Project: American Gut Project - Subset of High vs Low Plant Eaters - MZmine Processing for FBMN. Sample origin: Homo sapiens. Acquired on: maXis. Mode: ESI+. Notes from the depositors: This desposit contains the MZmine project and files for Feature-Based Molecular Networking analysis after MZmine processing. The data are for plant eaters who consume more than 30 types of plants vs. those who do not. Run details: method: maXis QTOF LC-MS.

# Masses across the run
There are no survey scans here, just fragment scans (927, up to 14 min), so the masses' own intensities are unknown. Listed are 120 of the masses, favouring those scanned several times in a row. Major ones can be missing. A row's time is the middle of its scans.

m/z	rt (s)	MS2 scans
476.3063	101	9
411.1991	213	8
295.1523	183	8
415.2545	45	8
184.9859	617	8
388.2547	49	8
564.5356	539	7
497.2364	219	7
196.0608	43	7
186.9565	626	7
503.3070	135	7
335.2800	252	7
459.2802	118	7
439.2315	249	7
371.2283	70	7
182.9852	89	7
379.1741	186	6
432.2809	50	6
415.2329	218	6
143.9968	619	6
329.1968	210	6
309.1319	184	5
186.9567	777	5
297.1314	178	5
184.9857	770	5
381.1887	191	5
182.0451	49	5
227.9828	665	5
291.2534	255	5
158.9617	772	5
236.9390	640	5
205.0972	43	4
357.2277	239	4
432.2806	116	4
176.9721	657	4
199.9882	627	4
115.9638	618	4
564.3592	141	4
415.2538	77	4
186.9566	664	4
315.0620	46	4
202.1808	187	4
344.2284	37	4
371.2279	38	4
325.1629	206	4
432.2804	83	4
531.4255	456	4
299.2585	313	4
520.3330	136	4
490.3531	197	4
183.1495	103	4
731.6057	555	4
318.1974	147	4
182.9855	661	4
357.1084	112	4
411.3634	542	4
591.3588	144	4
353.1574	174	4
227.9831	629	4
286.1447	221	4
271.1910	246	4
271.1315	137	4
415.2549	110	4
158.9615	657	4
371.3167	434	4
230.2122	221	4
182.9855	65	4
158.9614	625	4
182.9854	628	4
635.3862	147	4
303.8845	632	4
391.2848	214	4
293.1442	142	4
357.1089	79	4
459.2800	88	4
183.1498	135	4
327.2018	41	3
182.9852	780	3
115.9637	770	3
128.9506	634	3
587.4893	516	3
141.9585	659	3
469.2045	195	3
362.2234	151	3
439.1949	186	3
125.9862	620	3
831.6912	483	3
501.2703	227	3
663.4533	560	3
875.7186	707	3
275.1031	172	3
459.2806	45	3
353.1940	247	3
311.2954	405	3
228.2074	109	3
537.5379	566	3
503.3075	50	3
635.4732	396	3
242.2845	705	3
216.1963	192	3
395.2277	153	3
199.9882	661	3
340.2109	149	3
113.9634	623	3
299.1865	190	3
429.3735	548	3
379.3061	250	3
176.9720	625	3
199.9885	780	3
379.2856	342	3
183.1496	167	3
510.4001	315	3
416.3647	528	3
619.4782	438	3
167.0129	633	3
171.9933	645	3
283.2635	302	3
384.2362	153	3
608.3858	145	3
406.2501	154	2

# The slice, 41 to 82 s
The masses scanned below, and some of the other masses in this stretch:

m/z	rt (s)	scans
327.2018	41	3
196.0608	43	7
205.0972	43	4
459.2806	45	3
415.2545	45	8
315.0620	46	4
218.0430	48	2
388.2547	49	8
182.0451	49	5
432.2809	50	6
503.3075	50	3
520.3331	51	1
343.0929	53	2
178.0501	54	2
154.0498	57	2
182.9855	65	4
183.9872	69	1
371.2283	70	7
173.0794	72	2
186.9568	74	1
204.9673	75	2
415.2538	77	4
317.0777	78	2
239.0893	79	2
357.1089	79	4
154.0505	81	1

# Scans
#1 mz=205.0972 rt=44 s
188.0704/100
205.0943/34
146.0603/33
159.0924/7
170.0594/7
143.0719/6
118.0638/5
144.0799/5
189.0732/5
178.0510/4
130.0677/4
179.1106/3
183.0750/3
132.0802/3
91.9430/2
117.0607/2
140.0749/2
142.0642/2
[M+H]+, C11H12N2O2, NC(Cc1c[nH]c2ccccc12)C(=O)O, Tryptophan [level 2] Could also be O=C(O)CNCc1c[nH]c2ccccc12. (Organoheterocyclic compounds > Indoles and derivatives).
Peak assignments:
- 132.0802 = C9H10N+ loss of C2H3NO2
- 142.0642 = C10H8N+ loss of CH5NO2
- 144.0799 = C10H10N+ loss of CH3NO2
- 146.0603 = C9H8NO+ loss of C2H5NO
- 170.0594 = C11H8NO+ loss of H2O + NH3
- 188.0704 = C11H10NO2+ loss of NH3

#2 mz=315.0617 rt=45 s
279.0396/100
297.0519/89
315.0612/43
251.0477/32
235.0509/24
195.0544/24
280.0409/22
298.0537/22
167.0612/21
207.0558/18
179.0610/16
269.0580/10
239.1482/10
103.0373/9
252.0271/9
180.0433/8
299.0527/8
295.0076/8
Ion formula probably C15H11N2O6+. This scan alone may not settle the call.

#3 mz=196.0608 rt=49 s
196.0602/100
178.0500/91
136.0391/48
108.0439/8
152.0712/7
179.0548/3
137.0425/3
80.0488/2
Likely formula C9H9NO4 ([M+H]+, ion C9H10NO4+).
Peak assignments:
- 108.0439 = C6H6NO+ loss of C3H4O3
- 136.0391 = C7H6NO2+ loss of C2H4O2
- 152.0712 = C8H10NO2+ loss of CO2
- 178.0500 = C9H8NO3+ loss of H2O
- 196.0602 = C9H10NO4+ precursor

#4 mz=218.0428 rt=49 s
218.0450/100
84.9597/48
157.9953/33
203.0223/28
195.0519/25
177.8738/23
Ion formula C9H9NNaO4+; adduct and structure open. Another ion of the same compound would help confirm this.

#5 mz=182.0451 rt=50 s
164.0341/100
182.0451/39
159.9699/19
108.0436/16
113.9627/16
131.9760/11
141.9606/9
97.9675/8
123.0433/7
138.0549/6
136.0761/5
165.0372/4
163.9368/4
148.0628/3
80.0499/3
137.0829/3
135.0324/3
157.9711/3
Likely formula C8H7NO4 ([M+H]+, ion C8H8NO4+).
Peak assignments:
- 108.0436 = C6H6NO+ loss of C2H2O3
- 123.0433 = C7H7O2+ loss of CHNO2
- 138.0549 = C7H8NO2+ loss of CO2
- 164.0341 = C8H6NO3+ loss of H2O
- 182.0451 = C8H8NO4+ precursor

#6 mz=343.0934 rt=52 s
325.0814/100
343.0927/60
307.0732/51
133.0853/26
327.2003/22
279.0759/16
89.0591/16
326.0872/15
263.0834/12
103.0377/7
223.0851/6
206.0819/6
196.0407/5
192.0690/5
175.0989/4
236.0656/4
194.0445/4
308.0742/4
Mass differences fit H2O to 325.0814, CH2O2 + H2O to 279.0759. Low-mass fragments fit 89.0591 C4H9O2+. Tentative formulas, best first: C12H20N2NaO6S+ 0.13. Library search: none.

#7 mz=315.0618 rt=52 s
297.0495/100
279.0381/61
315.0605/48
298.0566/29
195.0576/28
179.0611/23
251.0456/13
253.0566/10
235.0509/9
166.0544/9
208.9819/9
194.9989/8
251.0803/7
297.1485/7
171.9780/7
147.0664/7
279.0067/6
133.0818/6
Ion formula probably C15H11N2O6+.
Peak assignments:
- 179.0611 = C12H7N2+
- 297.0495 = C15H9N2O5+ loss of H2O
- 298.0566 = C15H10N2O5+•
- 315.0605 = C15H11N2O6+ precursor

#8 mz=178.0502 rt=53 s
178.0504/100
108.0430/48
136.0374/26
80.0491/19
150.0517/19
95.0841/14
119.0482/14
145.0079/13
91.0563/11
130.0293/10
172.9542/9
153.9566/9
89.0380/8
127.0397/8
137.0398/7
Ion formula probably C9H8NO3+.

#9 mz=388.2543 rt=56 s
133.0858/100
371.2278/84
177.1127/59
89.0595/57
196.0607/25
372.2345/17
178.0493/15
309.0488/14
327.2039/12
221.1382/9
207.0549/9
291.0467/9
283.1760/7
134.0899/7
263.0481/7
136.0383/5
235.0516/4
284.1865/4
Likely Octaethylene glycol, OCCOCCOCCOCCOCCOCCOCCOCCO (C16H34O9, [M+NH4]+).
Peak assignments:
- 89.0595 = C4H9O2+
- 133.0858 = C6H13O3+
- 177.1127 = C8H17O4+
- 283.1760 = C12H27O7+
- 371.2278 = C16H35O9+ loss of NH3
Possible structures for C16H34O9 [M+NH4]+ (probability):
- Octaethylene glycol, OCCOCCOCCOCCOCCOCCOCCOCCO, p=0.87
- not listed, p=0.13

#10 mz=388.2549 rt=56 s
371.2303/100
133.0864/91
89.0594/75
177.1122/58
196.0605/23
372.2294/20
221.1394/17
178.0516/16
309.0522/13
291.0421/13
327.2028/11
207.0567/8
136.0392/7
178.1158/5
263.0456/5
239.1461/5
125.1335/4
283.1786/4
Ion formula probably C16H38NO9+. This scan alone may not settle the call.
Peak assignments:
- 89.0594 = C4H9O2+
- 133.0864 = C6H13O3+
- 177.1122 = C8H17O4+

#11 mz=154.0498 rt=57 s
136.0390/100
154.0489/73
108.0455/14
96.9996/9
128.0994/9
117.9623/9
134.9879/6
Likely formula C7H7NO3 ([M+H]+, ion C7H8NO3+).
Peak assignments:
- 136.0390 = C7H6NO2+ loss of H2O
- 154.0489 = C7H8NO3+ precursor

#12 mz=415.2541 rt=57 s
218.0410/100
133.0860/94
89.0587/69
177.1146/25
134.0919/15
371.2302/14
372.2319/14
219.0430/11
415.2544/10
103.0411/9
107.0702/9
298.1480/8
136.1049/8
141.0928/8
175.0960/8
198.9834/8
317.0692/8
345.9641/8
Ion formula C18H39O10+; adduct and structure open.

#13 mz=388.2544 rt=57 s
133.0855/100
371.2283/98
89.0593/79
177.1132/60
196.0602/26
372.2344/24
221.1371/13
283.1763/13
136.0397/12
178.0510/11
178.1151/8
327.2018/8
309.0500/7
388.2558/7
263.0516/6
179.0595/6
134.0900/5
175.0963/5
Likely Octaethylene glycol, OCCOCCOCCOCCOCCOCCOCCOCCO (C16H34O9, [M+NH4]+). Likely class: Organooxygen compounds.
Peak assignments:
- 89.0593 = C4H9O2+
- 133.0855 = C6H13O3+
- 175.0963 = C8H15O4+
- 283.1763 = C15H25NO4+•
- 327.2018 = C14H31O8+ loss of C2H7NO
- 371.2283 = C16H35O9+ loss of NH3
- 388.2558 = C16H38NO9+ precursor
Possible structures for C16H34O9 [M+NH4]+ (probability):
- Octaethylene glycol, OCCOCCOCCOCCOCCOCCOCCOCCO, p=0.88
- not listed, p=0.12

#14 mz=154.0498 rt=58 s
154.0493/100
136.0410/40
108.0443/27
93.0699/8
Likely formula C7H7NO3 ([M+H]+, ion C7H8NO3+).

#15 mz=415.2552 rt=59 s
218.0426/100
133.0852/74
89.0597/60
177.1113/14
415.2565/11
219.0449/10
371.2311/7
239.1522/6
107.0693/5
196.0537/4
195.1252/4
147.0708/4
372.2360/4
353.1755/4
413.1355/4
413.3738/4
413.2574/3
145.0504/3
Ion formula C18H39O10+; adduct and structure open.
Peak assignments:
- 89.0597 = C4H9O2+
- 107.0693 = C4H11O3+
- 133.0852 = C6H13O3+
- 177.1113 = C8H17O4+
- 415.2565 = C18H39O10+ precursor

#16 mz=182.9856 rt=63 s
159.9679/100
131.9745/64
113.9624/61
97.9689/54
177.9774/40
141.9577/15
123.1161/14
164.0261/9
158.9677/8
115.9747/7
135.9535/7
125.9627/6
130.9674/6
Reads as inorganic or metal-containing ion.

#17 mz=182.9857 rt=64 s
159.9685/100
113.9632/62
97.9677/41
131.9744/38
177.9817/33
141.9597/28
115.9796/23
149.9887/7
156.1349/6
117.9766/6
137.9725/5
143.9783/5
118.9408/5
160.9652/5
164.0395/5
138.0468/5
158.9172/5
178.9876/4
Reads as inorganic or metal-containing ion.

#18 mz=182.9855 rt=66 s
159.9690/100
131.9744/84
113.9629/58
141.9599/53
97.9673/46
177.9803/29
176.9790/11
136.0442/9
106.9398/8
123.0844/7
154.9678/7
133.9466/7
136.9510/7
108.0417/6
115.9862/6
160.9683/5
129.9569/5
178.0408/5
Reads as inorganic or metal-containing ion.

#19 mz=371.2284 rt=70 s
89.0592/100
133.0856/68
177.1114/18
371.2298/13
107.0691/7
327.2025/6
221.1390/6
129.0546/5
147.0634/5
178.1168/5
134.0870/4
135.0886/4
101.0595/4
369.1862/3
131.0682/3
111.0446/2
Likely Octaethylene glycol, OCCOCCOCCOCCOCCOCCOCCOCCO (C16H34O9, [M+H]+). Likely class: Organooxygen compounds.
Peak assignments:
- 89.0592 = C4H9O2+
- 107.0691 = C4H11O3+
- 129.0546 = C6H9O3+
- 133.0856 = C6H13O3+
- 177.1114 = C8H17O4+
- 221.1390 = C10H21O5+
- 327.2025 = C14H31O8+ loss of C2H4O
- 371.2298 = C16H35O9+ precursor
Possible structures for C16H34O9 [M+H]+ (probability):
- Octaethylene glycol, OCCOCCOCCOCCOCCOCCOCCOCCO, p=0.89
- not listed, p=0.11

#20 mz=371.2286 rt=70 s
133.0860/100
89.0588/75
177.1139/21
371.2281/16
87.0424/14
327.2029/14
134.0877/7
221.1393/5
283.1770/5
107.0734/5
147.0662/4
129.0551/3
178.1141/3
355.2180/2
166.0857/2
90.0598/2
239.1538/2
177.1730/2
Ion formula C16H35O9+; adduct and structure open. This scan alone may not settle the call.
Peak assignments:
- 89.0588 = C4H9O2+
- 133.0860 = C6H13O3+
- 371.2281 = C16H35O9+ precursor

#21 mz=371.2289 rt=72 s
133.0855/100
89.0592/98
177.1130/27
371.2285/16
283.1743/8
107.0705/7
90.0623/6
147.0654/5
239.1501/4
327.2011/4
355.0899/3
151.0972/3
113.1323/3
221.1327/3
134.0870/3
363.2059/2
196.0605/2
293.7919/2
Likely Octaethylene glycol, OCCOCCOCCOCCOCCOCCOCCOCCO (C16H34O9, [M+H]+). Likely class: Organooxygen compounds.
Peak assignments:
- 89.0592 = C4H9O2+
- 107.0705 = C4H11O3+
- 133.0855 = C6H13O3+
- 147.0654 = C6H11O4+
- 283.1743 = C12H27O7+ loss of C4H8O2
- 371.2285 = C16H35O9+ precursor
Possible structures for C16H34O9 [M+H]+ (probability):
- Octaethylene glycol, OCCOCCOCCOCCOCCOCCOCCOCCO, p=0.90
- not listed, p=0.10

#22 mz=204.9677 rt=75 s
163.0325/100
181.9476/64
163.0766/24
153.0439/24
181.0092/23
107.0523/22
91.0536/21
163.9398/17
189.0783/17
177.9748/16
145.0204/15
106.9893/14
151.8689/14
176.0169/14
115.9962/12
Mass differences fit H3PO4 to 106.9893. Formula: undetermined. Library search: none.

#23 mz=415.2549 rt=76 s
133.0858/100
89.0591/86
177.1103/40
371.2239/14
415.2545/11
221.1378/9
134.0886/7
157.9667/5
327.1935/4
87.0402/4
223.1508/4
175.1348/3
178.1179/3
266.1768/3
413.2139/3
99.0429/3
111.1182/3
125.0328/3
[M+H]+ of C18H38O10; best candidate, uncertain: Nonaethylene glycol, OCCOCCOCCOCCOCCOCCOCCOCCOCCO. This scan alone may not settle the call.
Peak assignments:
- 89.0591 = C4H9O2+
- 133.0858 = C6H13O3+
- 221.1378 = C10H21O5+
- 415.2545 = C18H39O10+ precursor
Possible structures for C18H38O10 [M+H]+ (probability):
- Nonaethylene glycol, OCCOCCOCCOCCOCCOCCOCCOCCOCCO, p=0.68
- OCCOCCOCCOCC(COCCO)COCCOCCOCCO, p=0.06
- COCOCOCCCOCOCCCOCOCCCOCCOCCO, p=0.05
- not listed, p=0.21

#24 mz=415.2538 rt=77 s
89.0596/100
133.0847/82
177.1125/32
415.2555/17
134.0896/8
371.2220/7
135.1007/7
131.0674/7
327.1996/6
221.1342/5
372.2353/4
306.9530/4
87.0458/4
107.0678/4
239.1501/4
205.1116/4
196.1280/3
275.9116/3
[M+H]+ of C18H38O10; best candidate, uncertain: Nonaethylene glycol, OCCOCCOCCOCCOCCOCCOCCOCCOCCO. This scan alone may not settle the call.
Peak assignments:
- 89.0596 = C4H9O2+
- 133.0847 = C6H13O3+
- 135.1007 = C6H15O3+
- 177.1125 = C8H17O4+
- 327.1996 = C14H31O8+ loss of C4H8O2
- 415.2555 = C18H39O10+ precursor
Possible structures for C18H38O10 [M+H]+ (probability):
- Nonaethylene glycol, OCCOCCOCCOCCOCCOCCOCCOCCOCCO, p=0.68
- OCCOCCOCCOCC(COCCO)COCCOCCOCCO, p=0.06
- COCOCOCCCOCOCCCOCOCCCOCCOCCO, p=0.05
- not listed, p=0.21

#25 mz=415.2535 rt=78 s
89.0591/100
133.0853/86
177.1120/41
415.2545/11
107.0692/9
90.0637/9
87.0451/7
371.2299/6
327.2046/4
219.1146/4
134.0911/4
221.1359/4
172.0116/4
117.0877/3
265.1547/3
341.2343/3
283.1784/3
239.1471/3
[M+H]+ of C18H38O10; best candidate, uncertain: Nonaethylene glycol, OCCOCCOCCOCCOCCOCCOCCOCCOCCO. This scan alone may not settle the call.
Peak assignments:
- 89.0591 = C4H9O2+
- 107.0692 = C4H11O3+
- 133.0853 = C6H13O3+
- 177.1120 = C8H17O4+
- 415.2545 = C18H39O10+ precursor
Possible structures for C18H38O10 [M+H]+ (probability):
- Nonaethylene glycol, OCCOCCOCCOCCOCCOCCOCCOCCOCCO, p=0.68
- OCCOCCOCCOCC(COCCO)COCCOCCOCCO, p=0.06
- COCOCOCCCOCOCCCOCOCCCOCCOCCO, p=0.05
- not listed, p=0.21

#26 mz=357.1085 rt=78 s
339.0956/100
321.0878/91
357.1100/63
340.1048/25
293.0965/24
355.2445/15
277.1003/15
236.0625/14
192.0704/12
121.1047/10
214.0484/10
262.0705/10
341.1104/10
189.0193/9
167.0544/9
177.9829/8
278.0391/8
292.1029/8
Mass differences fit 2 H2O to 321.0878. Formula: undetermined. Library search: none.

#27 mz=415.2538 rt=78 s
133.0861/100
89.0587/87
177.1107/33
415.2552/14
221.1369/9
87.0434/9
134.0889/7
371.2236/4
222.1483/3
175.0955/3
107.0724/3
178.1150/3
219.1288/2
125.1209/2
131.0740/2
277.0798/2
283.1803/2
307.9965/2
[M+H]+ of C18H38O10; best candidate, uncertain: Nonaethylene glycol, OCCOCCOCCOCCOCCOCCOCCOCCOCCO. This scan alone may not settle the call.
Peak assignments:
- 87.0434 = C4H7O2+
- 89.0587 = C4H9O2+
- 133.0861 = C6H13O3+
- 221.1369 = C10H21O5+
- 415.2552 = C18H39O10+ precursor
Possible structures for C18H38O10 [M+H]+ (probability):
- Nonaethylene glycol, OCCOCCOCCOCCOCCOCCOCCOCCOCCO, p=0.68
- OCCOCCOCCOCC(COCCO)COCCOCCOCCO, p=0.06
- COCOCOCCCOCOCCCOCOCCCOCCOCCO, p=0.05
- not listed, p=0.21

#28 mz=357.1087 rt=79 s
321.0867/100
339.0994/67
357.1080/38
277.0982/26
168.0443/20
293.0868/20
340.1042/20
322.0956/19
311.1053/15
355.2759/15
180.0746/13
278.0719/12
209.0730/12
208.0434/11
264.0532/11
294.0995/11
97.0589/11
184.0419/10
Likely formula C18H16N2O6 ([M+H]+, ion C18H17N2O6+).

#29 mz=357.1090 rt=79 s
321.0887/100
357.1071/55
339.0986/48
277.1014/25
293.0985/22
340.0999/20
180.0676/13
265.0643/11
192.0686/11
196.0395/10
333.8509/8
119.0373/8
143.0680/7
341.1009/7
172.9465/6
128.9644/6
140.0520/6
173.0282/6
Ion formula probably C18H17N2O6+. This scan alone may not settle the call.

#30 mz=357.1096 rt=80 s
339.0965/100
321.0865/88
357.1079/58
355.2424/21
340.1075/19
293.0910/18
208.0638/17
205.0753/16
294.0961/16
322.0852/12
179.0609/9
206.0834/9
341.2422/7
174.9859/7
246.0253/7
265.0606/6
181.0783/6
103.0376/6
Likely formula C18H16N2O6 ([M+H]+, ion C18H17N2O6+). This scan alone may not settle the call.
Peak assignments:
- 179.0609 = C12H7N2+
- 205.0753 = C14H9N2+
- 208.0638 = C13H8N2O+•
- 265.0606 = C15H9N2O3+ loss of C3H8O3
- 293.0910 = C17H13N2O3+ loss of CH2O2 + H2O
- 321.0865 = C18H13N2O4+ loss of 2 H2O
- 339.0965 = C18H15N2O5+ loss of H2O
- 357.1079 = C18H17N2O6+ precursor
Possible structures for C18H16N2O6 [M+H]+ (probability):
- CCCCc1cc2c(=O)cc(C(=O)O)[nH]c2c2c(=O)cc(C(=O)O)[nH]c12, p=0.24
- CC1(C)C=Cc2cc(-c3c(C(=O)O)c(N)[nH]c(=O)c3C(=O)O)ccc2O1, p=0.03
- not listed, p=0.73

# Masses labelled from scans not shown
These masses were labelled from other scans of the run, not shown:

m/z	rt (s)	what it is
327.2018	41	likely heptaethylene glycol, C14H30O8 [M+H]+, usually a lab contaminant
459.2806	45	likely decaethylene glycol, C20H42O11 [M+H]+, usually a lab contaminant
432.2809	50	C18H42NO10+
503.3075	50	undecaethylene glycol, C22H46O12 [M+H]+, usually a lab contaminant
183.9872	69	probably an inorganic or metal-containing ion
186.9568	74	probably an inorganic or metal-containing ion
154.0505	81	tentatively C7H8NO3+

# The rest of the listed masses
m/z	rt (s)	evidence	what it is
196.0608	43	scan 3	probably C9H9NO4 [M+H]+
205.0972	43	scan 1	putatively Tryptophan or an isomer, C11H12N2O2 [M+H]+
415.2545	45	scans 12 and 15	probably C18H39O10+, in a PEG-type series, so probably a contaminant
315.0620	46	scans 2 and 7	tentatively C15H11N2O6+
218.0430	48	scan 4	probably C9H9NNaO4+
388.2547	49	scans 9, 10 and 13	likely Octaethylene glycol, C16H34O9 [M+NH4]+, usually a lab contaminant
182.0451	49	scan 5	probably C8H7NO4 [M+H]+
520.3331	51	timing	probably [M+NH4]+ of the molecule that gives 503.3075 (undecaethylene glycol), usually a lab contaminant
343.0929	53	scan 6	unassigned
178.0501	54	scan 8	tentatively C9H8NO3+
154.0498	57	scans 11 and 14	probably C7H7NO3 [M+H]+
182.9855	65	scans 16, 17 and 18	probably an inorganic or metal-containing ion
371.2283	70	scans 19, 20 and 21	likely Octaethylene glycol, C16H34O9 [M+H]+, usually a lab contaminant
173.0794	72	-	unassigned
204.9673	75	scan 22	unassigned
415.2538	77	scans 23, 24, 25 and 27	tentatively Nonaethylene glycol, C18H38O10 [M+H]+, usually a lab contaminant
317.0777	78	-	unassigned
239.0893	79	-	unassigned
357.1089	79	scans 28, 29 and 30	probably C18H16N2O6 [M+H]+

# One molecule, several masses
- At 50 s, 2 masses probably come from one molecule, undecaethylene glycol (C22H46O12), usually a lab contaminant: 503.3075 [M+H]+ and 520.3331 [M+NH4]+.